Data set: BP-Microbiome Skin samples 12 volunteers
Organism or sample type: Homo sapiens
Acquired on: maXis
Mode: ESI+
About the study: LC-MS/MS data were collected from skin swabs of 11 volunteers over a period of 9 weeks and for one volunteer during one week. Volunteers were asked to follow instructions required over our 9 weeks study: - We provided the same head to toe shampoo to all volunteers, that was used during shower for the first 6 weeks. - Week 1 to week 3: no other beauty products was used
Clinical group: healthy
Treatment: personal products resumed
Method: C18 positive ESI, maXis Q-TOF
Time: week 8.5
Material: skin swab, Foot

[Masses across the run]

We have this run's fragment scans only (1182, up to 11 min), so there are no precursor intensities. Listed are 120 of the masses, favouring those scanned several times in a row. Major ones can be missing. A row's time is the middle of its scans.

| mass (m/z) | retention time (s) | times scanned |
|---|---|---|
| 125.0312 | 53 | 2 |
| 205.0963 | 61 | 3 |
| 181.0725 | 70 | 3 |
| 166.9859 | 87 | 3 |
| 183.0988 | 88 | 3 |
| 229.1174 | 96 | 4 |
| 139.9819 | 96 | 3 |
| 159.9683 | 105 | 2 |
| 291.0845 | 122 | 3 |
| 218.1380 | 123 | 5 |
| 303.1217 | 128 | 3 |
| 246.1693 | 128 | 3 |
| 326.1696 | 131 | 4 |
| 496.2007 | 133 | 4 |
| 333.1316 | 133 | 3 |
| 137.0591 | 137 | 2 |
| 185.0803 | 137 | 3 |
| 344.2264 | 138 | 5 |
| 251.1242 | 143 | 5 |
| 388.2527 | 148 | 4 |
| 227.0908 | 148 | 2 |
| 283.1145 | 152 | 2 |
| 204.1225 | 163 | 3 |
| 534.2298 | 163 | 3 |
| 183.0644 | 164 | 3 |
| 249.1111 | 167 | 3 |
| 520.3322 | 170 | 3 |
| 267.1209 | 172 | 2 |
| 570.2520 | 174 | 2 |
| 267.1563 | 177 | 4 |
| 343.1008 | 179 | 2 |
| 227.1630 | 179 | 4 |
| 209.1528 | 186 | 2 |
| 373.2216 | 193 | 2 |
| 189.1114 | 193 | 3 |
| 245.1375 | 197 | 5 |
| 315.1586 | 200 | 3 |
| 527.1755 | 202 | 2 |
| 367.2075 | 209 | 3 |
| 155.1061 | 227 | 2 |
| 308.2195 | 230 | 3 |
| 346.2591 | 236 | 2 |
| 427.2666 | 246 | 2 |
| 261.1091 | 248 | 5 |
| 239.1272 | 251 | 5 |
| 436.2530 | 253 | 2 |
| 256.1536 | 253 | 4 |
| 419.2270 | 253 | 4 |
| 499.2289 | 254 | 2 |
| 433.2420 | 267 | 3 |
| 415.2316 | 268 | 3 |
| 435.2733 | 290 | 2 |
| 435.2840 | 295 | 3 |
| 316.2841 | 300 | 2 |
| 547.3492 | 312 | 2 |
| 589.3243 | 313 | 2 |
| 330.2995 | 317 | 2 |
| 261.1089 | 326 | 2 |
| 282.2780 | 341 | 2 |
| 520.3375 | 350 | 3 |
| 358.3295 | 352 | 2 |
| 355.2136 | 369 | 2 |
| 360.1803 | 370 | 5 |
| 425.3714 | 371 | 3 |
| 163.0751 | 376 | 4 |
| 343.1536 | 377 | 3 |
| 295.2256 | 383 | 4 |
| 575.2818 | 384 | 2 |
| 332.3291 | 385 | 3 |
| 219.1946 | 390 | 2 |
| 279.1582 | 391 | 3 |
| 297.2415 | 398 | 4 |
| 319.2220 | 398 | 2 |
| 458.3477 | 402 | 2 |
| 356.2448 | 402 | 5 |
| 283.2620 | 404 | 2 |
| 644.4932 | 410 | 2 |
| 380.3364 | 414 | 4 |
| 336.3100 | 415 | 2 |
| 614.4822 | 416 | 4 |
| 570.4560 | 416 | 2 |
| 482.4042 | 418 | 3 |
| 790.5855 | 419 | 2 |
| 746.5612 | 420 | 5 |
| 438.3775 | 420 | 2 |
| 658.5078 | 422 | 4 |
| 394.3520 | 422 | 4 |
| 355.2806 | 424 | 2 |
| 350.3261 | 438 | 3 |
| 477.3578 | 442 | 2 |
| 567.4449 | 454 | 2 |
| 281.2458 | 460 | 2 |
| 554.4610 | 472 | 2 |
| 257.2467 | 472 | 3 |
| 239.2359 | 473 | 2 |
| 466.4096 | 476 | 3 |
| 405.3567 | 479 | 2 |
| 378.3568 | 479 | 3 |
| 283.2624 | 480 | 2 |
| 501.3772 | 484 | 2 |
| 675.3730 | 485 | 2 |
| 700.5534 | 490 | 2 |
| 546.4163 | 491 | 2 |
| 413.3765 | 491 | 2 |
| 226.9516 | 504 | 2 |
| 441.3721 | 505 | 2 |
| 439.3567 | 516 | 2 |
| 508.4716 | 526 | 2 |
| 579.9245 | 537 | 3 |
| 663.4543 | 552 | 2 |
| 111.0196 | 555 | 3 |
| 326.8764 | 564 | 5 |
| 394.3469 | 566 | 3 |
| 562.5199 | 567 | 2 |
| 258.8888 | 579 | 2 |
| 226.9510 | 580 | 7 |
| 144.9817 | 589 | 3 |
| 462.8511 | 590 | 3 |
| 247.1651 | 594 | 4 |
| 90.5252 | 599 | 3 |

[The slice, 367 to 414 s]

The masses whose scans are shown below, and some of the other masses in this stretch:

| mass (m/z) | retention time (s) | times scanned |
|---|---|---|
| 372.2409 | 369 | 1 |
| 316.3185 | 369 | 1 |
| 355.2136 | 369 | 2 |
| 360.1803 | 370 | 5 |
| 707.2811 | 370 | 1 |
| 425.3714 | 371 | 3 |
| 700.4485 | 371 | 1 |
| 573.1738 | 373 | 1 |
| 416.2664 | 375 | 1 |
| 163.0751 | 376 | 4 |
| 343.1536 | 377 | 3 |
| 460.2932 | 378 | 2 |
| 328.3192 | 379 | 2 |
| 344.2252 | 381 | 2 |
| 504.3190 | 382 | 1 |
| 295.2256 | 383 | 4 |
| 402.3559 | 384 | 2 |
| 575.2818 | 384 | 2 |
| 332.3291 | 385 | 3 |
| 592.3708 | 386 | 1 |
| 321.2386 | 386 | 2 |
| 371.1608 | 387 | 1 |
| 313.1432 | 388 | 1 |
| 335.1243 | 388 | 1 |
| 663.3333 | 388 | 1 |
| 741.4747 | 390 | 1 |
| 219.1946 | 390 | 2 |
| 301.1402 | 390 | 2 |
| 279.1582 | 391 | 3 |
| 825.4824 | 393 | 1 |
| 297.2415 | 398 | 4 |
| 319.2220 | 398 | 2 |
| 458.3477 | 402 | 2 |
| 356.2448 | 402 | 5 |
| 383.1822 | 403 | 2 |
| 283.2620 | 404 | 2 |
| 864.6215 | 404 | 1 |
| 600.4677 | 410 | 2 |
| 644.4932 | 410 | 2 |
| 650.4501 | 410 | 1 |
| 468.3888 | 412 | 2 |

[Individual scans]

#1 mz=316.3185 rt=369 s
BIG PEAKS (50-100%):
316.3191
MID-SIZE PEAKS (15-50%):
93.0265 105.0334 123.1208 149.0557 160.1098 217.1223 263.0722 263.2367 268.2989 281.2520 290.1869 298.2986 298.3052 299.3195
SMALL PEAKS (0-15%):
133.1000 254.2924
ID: Tentative composition C19H42NO2+. This scan alone may not settle the call. Some main peaks are unassigned, so the spectrum may be mixed.

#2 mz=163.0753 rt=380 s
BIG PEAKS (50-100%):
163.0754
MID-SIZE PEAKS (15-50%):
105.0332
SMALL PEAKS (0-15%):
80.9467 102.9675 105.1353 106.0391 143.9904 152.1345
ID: Ion formula C10H11O2+; adduct and structure open. May be an in-source fragment.
Annotated peaks: 105.0332 = C7H5O+ (C3H6O lost); 163.0754 = C10H11O2+ (precursor)

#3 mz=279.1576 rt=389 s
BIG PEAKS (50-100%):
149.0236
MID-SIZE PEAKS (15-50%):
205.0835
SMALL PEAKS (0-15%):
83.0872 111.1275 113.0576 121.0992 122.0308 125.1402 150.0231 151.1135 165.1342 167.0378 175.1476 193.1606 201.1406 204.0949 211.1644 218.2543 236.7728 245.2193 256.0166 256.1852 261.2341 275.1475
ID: Tentatively Dibutyl phthalate, CCCCOC(=O)c1ccccc1C(=O)OCCCC or a related isomer (C16H22O4, [M+H]+).
Annotated peaks: 149.0236 = C8H5O3+ (C8H18O lost); 175.1476 = C13H19+ (C3H4O4 lost)
Structure candidates for C16H22O4 [M+H]+, most likely first: 0.24 Dibutyl phthalate, CCCCOC(=O)c1ccccc1C(=O)OCCCC; 0.03 Diisobutyl phthalate, CC(C)COC(=O)c1ccccc1C(=O)OCC(C)C; 0.73 none of these

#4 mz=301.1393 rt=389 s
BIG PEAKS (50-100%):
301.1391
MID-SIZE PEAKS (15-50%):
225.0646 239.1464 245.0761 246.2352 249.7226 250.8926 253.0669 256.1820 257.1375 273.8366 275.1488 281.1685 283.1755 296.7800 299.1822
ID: Elutes with scan 3, and the two masses fit one molecule, C16H22O4, as [M+H]+ there and [M+Na]+ here. So this ion is probably C16H22NaO4+.

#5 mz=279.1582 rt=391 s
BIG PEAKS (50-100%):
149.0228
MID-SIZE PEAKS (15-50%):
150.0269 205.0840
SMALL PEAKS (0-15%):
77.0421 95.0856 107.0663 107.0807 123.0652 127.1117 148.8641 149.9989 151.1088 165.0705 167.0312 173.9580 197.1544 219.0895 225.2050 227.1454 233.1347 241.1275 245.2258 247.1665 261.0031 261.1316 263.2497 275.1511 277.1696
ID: Tentatively Dibutyl phthalate, CCCCOC(=O)c1ccccc1C(=O)OCCCC or a related isomer (C16H22O4, [M+H]+).
Annotated peaks: 95.0856 = C7H11+ (C9H12O4 lost); 123.0652 = C4H11O4+ (C12H12 lost); 127.1117 = C8H15O+ (C8H8O3 lost); 149.0228 = C8H5O3+ (C8H18O lost); 165.0705 = C13H9+; 197.1544 = C12H21O2+ (C4H2O2 lost); 205.0840 = C12H13O3+ (C4H10O lost)
Structure candidates for C16H22O4 [M+H]+, most likely first: 0.24 Dibutyl phthalate, CCCCOC(=O)c1ccccc1C(=O)OCCCC; 0.04 Diisobutyl phthalate, CC(C)COC(=O)c1ccccc1C(=O)OCC(C)C; 0.72 none of these

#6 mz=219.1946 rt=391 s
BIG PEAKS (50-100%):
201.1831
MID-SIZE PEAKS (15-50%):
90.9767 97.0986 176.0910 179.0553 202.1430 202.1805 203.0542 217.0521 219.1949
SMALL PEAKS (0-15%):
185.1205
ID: Tentative composition C12H27O3+. This scan alone may not settle the call. Some main peaks are unassigned, so the spectrum may be mixed.

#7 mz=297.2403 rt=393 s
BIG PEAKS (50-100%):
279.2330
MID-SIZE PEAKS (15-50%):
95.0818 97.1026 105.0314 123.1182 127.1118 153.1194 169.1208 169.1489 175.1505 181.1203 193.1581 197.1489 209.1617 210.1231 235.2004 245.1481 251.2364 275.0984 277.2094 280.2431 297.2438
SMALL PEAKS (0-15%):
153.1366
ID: Ion formula C18H33O3+; adduct and structure open. This scan alone may not settle the call. Some main peaks are unassigned, so the spectrum may be mixed.

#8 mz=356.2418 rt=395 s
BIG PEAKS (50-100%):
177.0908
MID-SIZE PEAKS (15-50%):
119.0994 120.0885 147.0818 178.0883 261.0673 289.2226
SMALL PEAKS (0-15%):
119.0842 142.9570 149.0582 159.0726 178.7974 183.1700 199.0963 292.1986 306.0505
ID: Piperonyl butoxide, CCCCOCCOCCOCc1cc2c(cc1CCC)OCO2 or a close isomer (C19H30O5, [M+NH4]+).
Annotated peaks: 119.0842 = C9H11+; 149.0582 = C9H9O2+; 177.0908 = C11H13O2+; 199.0963 = C10H15O4+ (C9H19NO lost)
Structure candidates for C19H30O5 [M+NH4]+, most likely first: 0.44 Piperonyl butoxide, CCCCOCCOCCOCc1cc2c(cc1CCC)OCO2; 0.56 none of these

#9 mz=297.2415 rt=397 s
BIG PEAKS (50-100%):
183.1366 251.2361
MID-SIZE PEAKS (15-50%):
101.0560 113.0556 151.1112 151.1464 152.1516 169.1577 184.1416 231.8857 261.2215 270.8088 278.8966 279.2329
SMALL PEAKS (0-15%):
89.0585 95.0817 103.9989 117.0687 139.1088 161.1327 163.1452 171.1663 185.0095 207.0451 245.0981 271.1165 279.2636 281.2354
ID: Tentative composition C18H33O3+.

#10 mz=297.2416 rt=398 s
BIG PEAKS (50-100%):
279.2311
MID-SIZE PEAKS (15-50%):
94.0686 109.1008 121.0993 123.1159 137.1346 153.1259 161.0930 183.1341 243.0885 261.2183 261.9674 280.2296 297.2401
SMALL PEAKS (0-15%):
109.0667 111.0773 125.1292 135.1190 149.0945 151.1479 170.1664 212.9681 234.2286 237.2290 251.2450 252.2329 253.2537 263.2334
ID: Ion formula C18H33O3+; adduct and structure open.

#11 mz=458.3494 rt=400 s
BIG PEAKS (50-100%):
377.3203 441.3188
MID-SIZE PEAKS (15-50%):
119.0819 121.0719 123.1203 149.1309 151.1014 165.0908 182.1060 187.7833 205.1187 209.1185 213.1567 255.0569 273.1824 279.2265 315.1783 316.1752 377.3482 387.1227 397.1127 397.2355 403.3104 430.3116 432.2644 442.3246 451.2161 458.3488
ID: Tentative composition C25H48NO6+. This scan alone may not settle the call. Some main peaks are unassigned, so the spectrum may be mixed.

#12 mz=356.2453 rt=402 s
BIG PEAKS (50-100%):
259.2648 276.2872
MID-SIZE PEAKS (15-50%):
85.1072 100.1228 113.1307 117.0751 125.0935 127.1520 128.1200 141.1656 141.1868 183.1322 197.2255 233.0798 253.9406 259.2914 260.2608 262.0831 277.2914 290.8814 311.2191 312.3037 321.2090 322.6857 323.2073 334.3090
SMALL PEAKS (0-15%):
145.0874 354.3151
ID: Tentative composition C19H34NO5+. This scan alone may not settle the call. Some main peaks are unassigned, so the spectrum may be mixed.

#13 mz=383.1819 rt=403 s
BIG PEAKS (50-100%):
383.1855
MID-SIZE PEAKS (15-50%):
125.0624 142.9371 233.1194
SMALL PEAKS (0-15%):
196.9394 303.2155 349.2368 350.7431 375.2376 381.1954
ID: Comes out with scan 8, and the two masses fit one molecule, C19H30O5, as [M+NH4]+ there and [M+2Na-H]+ here. Going by this scan only: Tentative composition C21H28NaO5+. This scan alone may not settle the call.

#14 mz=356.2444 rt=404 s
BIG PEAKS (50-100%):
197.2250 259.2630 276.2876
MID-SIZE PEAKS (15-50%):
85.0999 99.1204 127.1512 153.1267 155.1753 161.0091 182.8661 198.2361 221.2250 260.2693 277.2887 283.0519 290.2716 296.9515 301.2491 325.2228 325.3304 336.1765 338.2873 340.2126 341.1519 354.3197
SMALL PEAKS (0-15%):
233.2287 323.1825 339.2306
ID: Tentative composition C19H34NO5+. This scan alone may not settle the call. Some main peaks are unassigned, so the spectrum may be mixed.

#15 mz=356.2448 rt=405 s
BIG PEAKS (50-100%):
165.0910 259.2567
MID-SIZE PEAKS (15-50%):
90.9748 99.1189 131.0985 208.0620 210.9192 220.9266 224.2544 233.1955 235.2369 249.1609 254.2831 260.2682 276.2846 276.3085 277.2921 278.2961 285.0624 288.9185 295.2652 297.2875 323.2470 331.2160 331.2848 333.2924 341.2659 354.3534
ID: Tentative composition C19H34NO5+. This scan alone may not settle the call. Some main peaks are unassigned, so the spectrum may be mixed.

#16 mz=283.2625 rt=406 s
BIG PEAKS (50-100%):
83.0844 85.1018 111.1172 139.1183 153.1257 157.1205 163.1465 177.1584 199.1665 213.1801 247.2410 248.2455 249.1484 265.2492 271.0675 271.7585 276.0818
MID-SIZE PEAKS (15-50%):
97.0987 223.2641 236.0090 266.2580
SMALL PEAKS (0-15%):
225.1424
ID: Tentative composition C18H35O2+. Some main peaks are unassigned, so the spectrum may be mixed.

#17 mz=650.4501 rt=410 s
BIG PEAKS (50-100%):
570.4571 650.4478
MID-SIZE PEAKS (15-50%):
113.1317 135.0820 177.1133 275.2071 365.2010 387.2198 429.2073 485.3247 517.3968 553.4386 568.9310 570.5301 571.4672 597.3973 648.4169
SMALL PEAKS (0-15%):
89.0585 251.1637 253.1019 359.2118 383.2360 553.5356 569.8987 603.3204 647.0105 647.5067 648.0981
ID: Small ions: 113.1317 C8H17+, 89.0585 C4H9O2+. Possible markers: 89.0585 (polyethylene glycol unit).

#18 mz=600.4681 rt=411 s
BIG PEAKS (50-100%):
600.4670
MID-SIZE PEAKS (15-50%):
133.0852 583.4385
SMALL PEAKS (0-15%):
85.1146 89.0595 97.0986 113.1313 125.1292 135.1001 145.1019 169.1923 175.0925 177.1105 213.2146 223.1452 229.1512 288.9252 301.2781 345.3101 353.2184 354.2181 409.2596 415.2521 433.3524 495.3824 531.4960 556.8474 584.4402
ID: Ion formula C30H66NO10+; adduct and structure open.
Annotated peaks: 89.0595 = C4H9O2+; 113.1313 = C8H17+; 133.0852 = C6H13O3+; 135.1001 = C6H15O3+; 145.1019 = C11H13+; 177.1105 = C8H17O4+; 415.2521 = C18H39O10+ (C12H27N lost); 583.4385 = C30H63O10+ (NH3 lost); 600.4670 = C30H66NO10+ (precursor)

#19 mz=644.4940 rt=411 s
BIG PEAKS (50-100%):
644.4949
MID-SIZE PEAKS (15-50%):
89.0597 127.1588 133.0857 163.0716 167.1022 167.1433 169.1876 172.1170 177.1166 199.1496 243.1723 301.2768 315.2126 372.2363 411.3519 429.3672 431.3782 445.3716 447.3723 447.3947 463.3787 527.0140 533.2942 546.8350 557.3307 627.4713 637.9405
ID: Ion formula C32H70NO11+; adduct and structure open. This scan alone may not settle the call.

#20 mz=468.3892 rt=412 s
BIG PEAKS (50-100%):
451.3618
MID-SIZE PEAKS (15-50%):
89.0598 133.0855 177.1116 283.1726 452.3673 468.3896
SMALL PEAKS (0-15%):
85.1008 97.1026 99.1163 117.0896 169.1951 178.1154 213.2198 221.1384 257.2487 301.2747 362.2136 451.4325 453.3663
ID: Tentatively Hexaethylene glycol monododecyl ether, CCCCCCCCCCCCOCCOCCOCCOCCOCCOCCO or a related isomer (C24H50O7, [M+NH4]+).
Annotated peaks: 85.1008 = C6H13+; 117.0896 = C6H13O2+; 169.1951 = C12H25+; 213.2198 = C14H29O+; 257.2487 = C16H33O2+; 283.1726 = C12H27O7+ (C12H27N lost); 451.3618 = C24H51O7+ (NH3 lost); 468.3896 = C24H54NO7+ (precursor)

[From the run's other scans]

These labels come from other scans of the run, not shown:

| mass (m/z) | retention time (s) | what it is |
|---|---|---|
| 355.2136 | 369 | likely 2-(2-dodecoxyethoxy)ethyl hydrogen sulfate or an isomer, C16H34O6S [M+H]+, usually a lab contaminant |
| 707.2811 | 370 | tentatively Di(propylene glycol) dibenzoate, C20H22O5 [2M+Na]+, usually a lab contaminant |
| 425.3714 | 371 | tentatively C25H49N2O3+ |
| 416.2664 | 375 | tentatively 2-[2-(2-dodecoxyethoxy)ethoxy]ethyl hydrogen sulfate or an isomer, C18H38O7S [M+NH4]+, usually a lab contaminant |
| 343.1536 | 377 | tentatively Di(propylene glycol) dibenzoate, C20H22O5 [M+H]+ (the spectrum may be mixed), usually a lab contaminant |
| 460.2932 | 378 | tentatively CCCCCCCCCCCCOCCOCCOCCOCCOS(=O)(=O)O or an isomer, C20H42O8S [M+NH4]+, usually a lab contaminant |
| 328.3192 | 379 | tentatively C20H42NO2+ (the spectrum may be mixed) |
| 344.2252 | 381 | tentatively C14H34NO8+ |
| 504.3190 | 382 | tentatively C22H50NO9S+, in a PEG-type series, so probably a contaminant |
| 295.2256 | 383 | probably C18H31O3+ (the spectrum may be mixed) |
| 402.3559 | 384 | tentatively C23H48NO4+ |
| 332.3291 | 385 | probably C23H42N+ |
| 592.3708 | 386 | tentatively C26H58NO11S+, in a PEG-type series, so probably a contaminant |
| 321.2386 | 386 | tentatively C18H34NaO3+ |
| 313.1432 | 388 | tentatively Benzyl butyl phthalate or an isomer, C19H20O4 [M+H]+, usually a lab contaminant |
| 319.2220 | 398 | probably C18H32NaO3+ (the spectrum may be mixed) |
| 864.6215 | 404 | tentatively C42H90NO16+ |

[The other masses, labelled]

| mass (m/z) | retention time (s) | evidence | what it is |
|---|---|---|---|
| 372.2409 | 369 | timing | probably [M+NH4]+ of the molecule that gives 355.2136 (likely 2-(2-dodecoxyethoxy)ethyl hydrogen sulfate or an isomer), usually a lab contaminant |
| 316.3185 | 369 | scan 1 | tentatively C19H42NO2+ (the spectrum may be mixed) |
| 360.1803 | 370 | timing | probably [M+NH4]+ of the molecule that gives 707.2811 (tentatively Di(propylene glycol) dibenzoate), usually a lab contaminant |
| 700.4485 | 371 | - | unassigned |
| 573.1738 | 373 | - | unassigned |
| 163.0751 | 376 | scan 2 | C10H11O2+ |
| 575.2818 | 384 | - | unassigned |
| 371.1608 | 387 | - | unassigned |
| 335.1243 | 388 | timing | probably [M+Na]+ of the molecule that gives 313.1432 (tentatively Benzyl butyl phthalate or an isomer), usually a lab contaminant |
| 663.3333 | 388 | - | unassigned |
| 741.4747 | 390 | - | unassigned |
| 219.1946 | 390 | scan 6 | tentatively C12H27O3+ (the spectrum may be mixed) |
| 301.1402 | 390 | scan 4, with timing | probably [M+Na]+ of the molecule that gives 279.1582 (tentatively Dibutyl phthalate or an isomer), usually a lab contaminant |
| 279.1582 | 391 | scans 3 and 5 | tentatively Dibutyl phthalate or an isomer, C16H22O4 [M+H]+, usually a lab contaminant |
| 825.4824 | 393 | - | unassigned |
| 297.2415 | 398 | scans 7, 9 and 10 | probably C18H33O3+ (the spectrum may be mixed) |
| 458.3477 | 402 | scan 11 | tentatively C25H48NO6+ (the spectrum may be mixed) |
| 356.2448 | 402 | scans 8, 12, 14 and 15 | Piperonyl butoxide or an isomer, C19H30O5 [M+NH4]+ |
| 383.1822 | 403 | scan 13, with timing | tentatively C21H28NaO5+, though it may just be [M+2Na-H]+ of the molecule that gives 356.2448 (Piperonyl butoxide or an isomer) |
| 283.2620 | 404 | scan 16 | tentatively C18H35O2+ (the spectrum may be mixed) |
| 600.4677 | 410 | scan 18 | C30H66NO10+, in a PEG-type series, so probably a contaminant |
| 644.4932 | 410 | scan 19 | probably C32H70NO11+, in a PEG-type series, so probably a contaminant |
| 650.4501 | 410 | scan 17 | unassigned |
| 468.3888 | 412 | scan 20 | tentatively Hexaethylene glycol monododecyl ether or an isomer, C24H50O7 [M+NH4]+, usually a lab contaminant |

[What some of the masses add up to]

- At 369 s, 2 masses probably come from one molecule, likely 2-(2-dodecoxyethoxy)ethyl hydrogen sulfate or an isomer (C16H34O6S), usually a lab contaminant: 355.2136 [M+H]+ and 372.2409 [M+NH4]+.
- At 370 s, 2 masses probably come from one molecule, tentatively Di(propylene glycol) dibenzoate (C20H22O5), usually a lab contaminant: 707.2811 [2M+Na]+ and 360.1803 [M+NH4]+.
- At 388 s, 2 masses probably come from one molecule, tentatively Benzyl butyl phthalate or an isomer (C19H20O4), usually a lab contaminant: 313.1432 [M+H]+ and 335.1243 [M+Na]+.
- At 391 s, 2 masses probably come from one molecule, tentatively Dibutyl phthalate or an isomer (C16H22O4), usually a lab contaminant: 279.1582 [M+H]+ and 301.1402 [M+Na]+.